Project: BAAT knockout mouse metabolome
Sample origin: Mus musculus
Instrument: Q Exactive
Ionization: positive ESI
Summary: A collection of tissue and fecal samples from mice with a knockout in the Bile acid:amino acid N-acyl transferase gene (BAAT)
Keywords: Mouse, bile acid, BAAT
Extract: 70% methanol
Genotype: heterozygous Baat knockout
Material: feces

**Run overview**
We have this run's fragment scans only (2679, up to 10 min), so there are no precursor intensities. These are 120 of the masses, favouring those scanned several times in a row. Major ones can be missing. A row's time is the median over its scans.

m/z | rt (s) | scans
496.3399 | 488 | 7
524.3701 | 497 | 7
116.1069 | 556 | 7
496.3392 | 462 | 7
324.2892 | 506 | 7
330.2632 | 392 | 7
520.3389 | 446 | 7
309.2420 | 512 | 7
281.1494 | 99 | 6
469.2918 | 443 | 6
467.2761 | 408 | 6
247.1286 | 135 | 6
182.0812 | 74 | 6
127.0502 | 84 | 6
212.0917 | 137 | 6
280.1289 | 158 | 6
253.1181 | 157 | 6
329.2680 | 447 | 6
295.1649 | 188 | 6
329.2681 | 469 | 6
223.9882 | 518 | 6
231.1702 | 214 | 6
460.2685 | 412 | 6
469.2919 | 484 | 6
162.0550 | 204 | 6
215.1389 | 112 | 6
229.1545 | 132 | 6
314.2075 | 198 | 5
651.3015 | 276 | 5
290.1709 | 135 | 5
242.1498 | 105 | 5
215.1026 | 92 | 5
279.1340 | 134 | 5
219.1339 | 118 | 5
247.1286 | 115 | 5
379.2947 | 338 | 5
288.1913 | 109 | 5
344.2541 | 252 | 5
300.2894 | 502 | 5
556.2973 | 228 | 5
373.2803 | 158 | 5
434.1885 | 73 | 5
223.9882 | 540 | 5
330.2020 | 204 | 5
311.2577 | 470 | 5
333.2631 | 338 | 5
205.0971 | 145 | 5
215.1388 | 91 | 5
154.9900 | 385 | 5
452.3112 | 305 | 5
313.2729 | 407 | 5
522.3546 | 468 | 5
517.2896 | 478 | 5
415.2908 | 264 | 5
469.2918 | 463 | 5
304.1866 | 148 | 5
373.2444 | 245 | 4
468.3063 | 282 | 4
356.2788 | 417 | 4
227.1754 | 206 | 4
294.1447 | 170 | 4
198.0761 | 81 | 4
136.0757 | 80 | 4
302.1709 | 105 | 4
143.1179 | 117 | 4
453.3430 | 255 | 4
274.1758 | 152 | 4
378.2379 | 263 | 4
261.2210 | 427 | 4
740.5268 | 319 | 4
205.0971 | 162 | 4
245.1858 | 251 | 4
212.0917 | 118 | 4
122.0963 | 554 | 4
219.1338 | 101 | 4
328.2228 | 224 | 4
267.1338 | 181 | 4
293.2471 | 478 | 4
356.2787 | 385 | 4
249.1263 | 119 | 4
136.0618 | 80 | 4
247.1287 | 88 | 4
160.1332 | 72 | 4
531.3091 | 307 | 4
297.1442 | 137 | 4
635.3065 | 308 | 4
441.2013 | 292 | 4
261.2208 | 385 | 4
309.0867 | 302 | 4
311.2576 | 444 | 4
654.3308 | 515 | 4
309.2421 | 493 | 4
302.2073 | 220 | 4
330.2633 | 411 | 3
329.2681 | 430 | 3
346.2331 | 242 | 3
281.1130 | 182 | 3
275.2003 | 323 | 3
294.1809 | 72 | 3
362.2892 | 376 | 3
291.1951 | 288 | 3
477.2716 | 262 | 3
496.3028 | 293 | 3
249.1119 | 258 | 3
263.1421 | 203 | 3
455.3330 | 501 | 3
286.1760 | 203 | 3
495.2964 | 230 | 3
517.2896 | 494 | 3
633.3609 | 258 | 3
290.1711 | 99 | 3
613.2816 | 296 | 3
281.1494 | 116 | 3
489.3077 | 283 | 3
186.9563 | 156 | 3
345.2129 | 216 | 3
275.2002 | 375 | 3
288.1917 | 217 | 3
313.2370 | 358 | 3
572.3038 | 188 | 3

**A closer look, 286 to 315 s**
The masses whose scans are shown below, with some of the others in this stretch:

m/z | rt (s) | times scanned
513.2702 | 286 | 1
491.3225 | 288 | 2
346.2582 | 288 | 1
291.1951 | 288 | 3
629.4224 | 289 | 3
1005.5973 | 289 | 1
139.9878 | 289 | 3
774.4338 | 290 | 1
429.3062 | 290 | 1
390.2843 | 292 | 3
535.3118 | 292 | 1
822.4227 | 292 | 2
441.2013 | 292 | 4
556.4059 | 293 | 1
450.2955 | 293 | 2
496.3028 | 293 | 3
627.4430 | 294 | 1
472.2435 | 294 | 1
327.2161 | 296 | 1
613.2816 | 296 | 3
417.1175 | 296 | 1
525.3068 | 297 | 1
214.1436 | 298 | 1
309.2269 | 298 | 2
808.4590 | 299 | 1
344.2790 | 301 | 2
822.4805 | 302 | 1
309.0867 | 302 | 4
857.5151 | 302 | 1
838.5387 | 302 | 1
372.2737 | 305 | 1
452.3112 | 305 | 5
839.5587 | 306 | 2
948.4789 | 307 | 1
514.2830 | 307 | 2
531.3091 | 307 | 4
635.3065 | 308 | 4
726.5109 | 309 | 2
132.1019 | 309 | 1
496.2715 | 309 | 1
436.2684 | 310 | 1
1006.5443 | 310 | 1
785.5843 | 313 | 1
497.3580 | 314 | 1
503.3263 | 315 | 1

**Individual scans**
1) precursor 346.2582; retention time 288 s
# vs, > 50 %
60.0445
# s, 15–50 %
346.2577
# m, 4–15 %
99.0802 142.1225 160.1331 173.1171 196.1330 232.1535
Best ion formula, uncertain: C18H36NO5+. A better scan would help confirm this.
Assigned peaks: 60.0445: C2H6NO+; 99.0802: C6H11O+; 142.1225: C8H16NO+; 160.1331: C8H18NO2+; 173.1171: C9H17O3+; 232.1535: C11H22NO4+; 346.2577: precursor

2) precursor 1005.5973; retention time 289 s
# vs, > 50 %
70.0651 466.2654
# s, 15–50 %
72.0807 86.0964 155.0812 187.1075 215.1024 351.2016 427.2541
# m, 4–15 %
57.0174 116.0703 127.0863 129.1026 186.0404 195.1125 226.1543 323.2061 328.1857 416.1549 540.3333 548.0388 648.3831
By mass alone: 155.0812 C7H11N2O2+, 129.1026 C6H13N2O+, 127.0863 C6H11N2O+, 116.0703 C5H10NO2+, 86.0964 C5H12N+, 72.0807 C4H10N+, 70.0651 C4H8N+. Commonly read as 86.0964 (leucine or isoleucine immonium), 70.0651 (proline immonium), though other structures fit.

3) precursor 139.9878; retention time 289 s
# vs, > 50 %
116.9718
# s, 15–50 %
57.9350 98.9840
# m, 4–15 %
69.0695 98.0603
Likely inorganic or metal-containing ion.

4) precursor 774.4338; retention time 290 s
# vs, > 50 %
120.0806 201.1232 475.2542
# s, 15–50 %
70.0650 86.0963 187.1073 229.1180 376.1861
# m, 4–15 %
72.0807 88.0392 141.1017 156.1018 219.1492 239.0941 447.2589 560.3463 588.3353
By mass alone: 156.1018 C8H14NO2+, 120.0806 C8H10N+, 88.0392 C3H6NO2+, 86.0963 C5H12N+, 72.0807 C4H10N+, 70.0650 C4H8N+. Commonly read as 120.0806 (phenylalanine immonium), 86.0963 (leucine or isoleucine immonium), 70.0650 (proline immonium), though other structures fit.

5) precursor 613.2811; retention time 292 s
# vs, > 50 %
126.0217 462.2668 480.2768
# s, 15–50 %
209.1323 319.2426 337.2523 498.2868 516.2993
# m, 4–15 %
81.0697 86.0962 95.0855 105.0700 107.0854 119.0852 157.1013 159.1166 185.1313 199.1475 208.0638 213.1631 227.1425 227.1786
Composition C26H49N2O10S2+; not identified further. Likely class: Steroids and steroid derivatives.
Assigned peaks: 81.0697: C6H9+; 86.0962: C5H12N+; 95.0855: C7H11+; 105.0700: C8H9+; 107.0854: C8H11+; 119.0852: C9H11+; 126.0217: C2H8NO3S+; 157.1013: C12H13+; 159.1166: C12H15+; 185.1313: C14H17+; 199.1475: C15H19+; 208.0638: C7H14NO4S+; 213.1631: C16H21+; 227.1425: C16H19O+; 227.1786: C17H23+; 319.2426: C24H31+; 516.2993: C26H46NO7S+

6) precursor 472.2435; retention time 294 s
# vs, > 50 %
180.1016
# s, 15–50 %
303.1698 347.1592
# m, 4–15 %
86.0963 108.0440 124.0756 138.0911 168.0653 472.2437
Best ion formula, uncertain: C25H34N3O6+. Another ion of the same compound would help confirm this.
Assigned peaks: 86.0963: C5H12N+; 108.0440: C6H6NO+; 124.0756: C7H10NO+; 138.0911: C8H12NO+; 168.0653: C8H10NO3+; 180.1016: C10H14NO2+; 303.1698: C17H23N2O3+; 347.1592: C18H23N2O5+; 472.2437: precursor

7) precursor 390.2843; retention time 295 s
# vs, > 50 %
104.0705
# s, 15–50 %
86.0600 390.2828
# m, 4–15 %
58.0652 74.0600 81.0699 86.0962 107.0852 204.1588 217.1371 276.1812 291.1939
Best ion formula, uncertain: C20H40NO6+. A better scan would help confirm this.
Assigned peaks: 58.0652: C3H8N+; 74.0600: C3H8NO+; 81.0699: C6H9+; 86.0600: C4H8NO+; 86.0962: C5H12N+; 104.0705: C4H10NO2+; 107.0852: C8H11+; 204.1588: C10H22NO3+; 276.1812: C13H26NO5+; 390.2828: precursor

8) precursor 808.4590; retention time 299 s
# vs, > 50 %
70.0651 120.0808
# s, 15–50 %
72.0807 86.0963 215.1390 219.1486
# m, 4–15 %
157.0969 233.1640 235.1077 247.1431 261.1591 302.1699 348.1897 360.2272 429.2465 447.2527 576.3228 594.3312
Best ion formula, uncertain: C42H62N7O9+.
Assigned peaks: 70.0651: C4H8N+; 72.0807: C4H10N+; 86.0963: C5H12N+; 120.0808: C8H10N+; 157.0969: C7H13N2O2+; 215.1390: C10H19N2O3+; 219.1486: C13H19N2O+; 233.1640: C14H21N2O+; 235.1077: C12H15N2O3+; 247.1431: C14H19N2O2+; 261.1591: C15H21N2O2+; 302.1699: C13H24N3O5+; 360.2272: C20H30N3O3+; 447.2527: C29H35O4+

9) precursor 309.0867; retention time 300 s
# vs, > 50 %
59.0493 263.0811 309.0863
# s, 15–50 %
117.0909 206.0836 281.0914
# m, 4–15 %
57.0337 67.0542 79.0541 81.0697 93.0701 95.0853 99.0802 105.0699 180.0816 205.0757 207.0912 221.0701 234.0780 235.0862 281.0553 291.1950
Likely Flazin, O=C(O)c1cc2c([nH]c3ccccc32)c(-c2ccc(CO)o2)n1 (C17H12N2O4, [M+H]+). Likely class: Harmala alkaloids.
Assigned peaks: 57.0337: C3H5O+; 67.0542: C5H7+; 79.0541: C6H7+; 205.0757: C14H9N2+; 206.0836: C14H10N2+•; 207.0912: C14H11N2+; 221.0701: C14H9N2O+; 235.0862: C15H11N2O+; 263.0811: C16H11N2O2+; 281.0553: C15H9N2O4+; 281.0914: C16H13N2O3+; 309.0863: precursor
Structure candidates for C17H12N2O4 [M+H]+, most likely first: Flazin, O=C(O)c1cc2c([nH]c3ccccc32)c(-c2ccc(CO)o2)n1 0.72; not listed 0.28

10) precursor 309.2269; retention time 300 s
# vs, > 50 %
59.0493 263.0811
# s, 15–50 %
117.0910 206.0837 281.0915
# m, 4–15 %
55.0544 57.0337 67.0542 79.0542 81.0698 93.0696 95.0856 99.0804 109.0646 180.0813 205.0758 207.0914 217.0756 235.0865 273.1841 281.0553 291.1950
Likely formula C15H32O6 ([M+H]+, ion C15H33O6+).

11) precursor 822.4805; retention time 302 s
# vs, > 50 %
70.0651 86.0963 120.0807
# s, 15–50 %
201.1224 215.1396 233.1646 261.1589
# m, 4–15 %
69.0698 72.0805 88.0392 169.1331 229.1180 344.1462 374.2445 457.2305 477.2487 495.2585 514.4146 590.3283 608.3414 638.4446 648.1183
By mass alone: 120.0807 C8H10N+, 88.0392 C3H6NO2+, 86.0963 C5H12N+, 72.0805 C4H10N+, 70.0651 C4H8N+, 69.0698 C5H9+. Commonly read as 120.0807 (phenylalanine immonium), 86.0963 (leucine or isoleucine immonium), 70.0651 (proline immonium), though other structures fit.

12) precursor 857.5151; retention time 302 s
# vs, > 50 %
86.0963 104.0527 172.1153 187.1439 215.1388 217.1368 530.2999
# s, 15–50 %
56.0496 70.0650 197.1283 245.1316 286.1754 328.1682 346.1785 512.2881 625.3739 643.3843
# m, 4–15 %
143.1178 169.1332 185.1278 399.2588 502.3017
Best ion formula, uncertain: C40H73N8O10S+.
Assigned peaks: 56.0496: C3H6N+; 70.0650: C4H8N+; 86.0963: C5H12N+; 104.0527: C4H10NS+; 143.1178: C7H15N2O+; 169.1332: C9H17N2O+; 172.1153: C9H18NS+; 185.1278: C9H17N2O2+; 187.1439: C9H19N2O2+; 215.1388: C10H19N2O3+; 217.1368: C10H21N2OS+; 286.1754: C13H24N3O4+

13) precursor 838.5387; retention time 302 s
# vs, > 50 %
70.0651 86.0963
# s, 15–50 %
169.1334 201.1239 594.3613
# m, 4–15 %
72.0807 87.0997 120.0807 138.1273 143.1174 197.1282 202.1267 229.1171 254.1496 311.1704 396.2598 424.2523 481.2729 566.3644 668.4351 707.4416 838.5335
By mass alone: 169.1334 C9H17N2O+, 143.1174 C7H15N2O+, 138.1273 C9H16N+, 120.0807 C8H10N+, 86.0963 C5H12N+, 72.0807 C4H10N+, 70.0651 C4H8N+. Commonly read as 86.0963 (leucine or isoleucine immonium), 70.0651 (proline immonium), though other structures fit.

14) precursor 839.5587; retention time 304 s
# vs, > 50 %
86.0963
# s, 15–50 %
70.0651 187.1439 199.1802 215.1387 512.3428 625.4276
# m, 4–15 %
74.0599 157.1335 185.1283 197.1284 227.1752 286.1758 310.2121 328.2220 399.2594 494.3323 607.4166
Likely formula C41H74N8O10 ([M+H]+, ion C41H75N8O10+).
Assigned peaks: 70.0651: C4H8N+; 74.0599: C3H8NO+; 86.0963: C5H12N+; 157.1335: C8H17N2O+; 185.1283: C9H17N2O2+; 187.1439: C9H19N2O2+; 197.1284: C10H17N2O2+; 199.1802: C11H23N2O+; 215.1387: C10H19N2O3+; 227.1752: C12H23N2O2+; 286.1758: C13H24N3O4+; 310.2121: C16H28N3O3+; 328.2220: C16H30N3O4+; 625.4276: C31H57N6O7+

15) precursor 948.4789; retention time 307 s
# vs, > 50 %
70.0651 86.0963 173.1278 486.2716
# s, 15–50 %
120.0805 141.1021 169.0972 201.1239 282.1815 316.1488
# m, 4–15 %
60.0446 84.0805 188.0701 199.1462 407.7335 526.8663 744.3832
Likely formula C47H65N9O12 ([M+H]+, ion C47H66N9O12+).
Assigned peaks: 60.0446: C2H6NO+; 70.0651: C4H8N+; 84.0805: C5H10N+; 86.0963: C5H12N+; 120.0805: C8H10N+; 141.1021: C7H13N2O+; 169.0972: C8H13N2O2+; 173.1278: C8H17N2O2+; 188.0701: C11H10NO2+; 201.1239: C9H17N2O3+; 282.1815: C14H24N3O3+

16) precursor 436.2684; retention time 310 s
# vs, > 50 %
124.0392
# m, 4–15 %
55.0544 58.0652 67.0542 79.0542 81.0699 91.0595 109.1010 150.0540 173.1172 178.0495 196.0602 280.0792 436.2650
By mass alone: 173.1172 C9H17O3+, 124.0392 C6H6NO2+, 109.1010 C8H13+, 81.0699 C6H9+, 67.0542 C5H7+, 58.0652 C3H8N+, 55.0544 C4H7+. Formula candidates: C24H38NO6+, score 0.50.

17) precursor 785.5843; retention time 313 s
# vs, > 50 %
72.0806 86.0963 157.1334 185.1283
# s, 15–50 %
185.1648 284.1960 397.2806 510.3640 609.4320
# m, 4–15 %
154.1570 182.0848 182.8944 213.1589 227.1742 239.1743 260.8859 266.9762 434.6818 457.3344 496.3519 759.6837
By mass alone: 157.1334 C8H17N2O+, 86.0963 C5H12N+, 72.0806 C4H10N+. Commonly read as 86.0963 (leucine or isoleucine immonium), though other structures fit.

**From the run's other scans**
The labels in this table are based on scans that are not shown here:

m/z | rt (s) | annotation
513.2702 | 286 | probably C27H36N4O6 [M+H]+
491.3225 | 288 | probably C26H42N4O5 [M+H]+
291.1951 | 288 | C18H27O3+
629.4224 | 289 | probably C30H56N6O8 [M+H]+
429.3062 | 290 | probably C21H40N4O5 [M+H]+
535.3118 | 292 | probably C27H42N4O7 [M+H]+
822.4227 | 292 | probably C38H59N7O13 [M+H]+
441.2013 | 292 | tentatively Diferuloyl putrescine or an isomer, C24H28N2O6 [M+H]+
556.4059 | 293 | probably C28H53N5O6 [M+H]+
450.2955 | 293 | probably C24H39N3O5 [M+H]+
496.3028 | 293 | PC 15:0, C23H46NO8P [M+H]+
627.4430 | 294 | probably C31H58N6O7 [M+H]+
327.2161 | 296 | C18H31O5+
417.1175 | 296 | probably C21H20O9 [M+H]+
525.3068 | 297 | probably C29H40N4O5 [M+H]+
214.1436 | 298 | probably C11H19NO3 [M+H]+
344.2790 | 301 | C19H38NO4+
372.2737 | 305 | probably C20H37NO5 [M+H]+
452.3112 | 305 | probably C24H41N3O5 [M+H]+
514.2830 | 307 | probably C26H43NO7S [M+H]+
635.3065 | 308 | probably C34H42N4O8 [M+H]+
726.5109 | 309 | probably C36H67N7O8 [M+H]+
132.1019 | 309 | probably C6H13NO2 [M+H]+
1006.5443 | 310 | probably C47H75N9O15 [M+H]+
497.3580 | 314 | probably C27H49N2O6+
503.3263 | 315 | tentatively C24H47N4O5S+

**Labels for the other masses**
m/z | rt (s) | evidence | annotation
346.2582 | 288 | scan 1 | tentatively C18H36NO5+
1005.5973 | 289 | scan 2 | unknown
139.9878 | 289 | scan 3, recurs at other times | probably an inorganic or metal-containing ion (perhaps background, or a peak's tail)
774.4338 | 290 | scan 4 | unknown
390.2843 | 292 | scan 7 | tentatively C20H40NO6+
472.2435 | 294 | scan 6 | tentatively C25H34N3O6+
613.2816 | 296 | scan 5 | C26H49N2O10S2+
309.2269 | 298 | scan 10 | probably C15H32O6 [M+H]+
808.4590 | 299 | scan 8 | tentatively C42H62N7O9+
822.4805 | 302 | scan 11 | unknown
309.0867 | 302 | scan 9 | likely Flazin, C17H12N2O4 [M+H]+
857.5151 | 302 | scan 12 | tentatively C40H73N8O10S+
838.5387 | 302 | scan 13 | unknown
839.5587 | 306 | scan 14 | probably C41H74N8O10 [M+H]+
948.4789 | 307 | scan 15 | probably C47H65N9O12 [M+H]+
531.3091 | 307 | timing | probably [M+NH4]+ of the molecule that gives 514.2830 (C26H43NO7S)
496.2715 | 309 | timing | probably [M+H-H2O]+ of the molecule that gives 514.2830 (C26H43NO7S)
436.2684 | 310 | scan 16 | unknown
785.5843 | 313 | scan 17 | unknown

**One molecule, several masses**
- At 307 s, 3 masses probably come from one molecule, C26H43NO7S: 514.2830 [M+H]+, 531.3091 [M+NH4]+ and 496.2715 [M+H-H2O]+.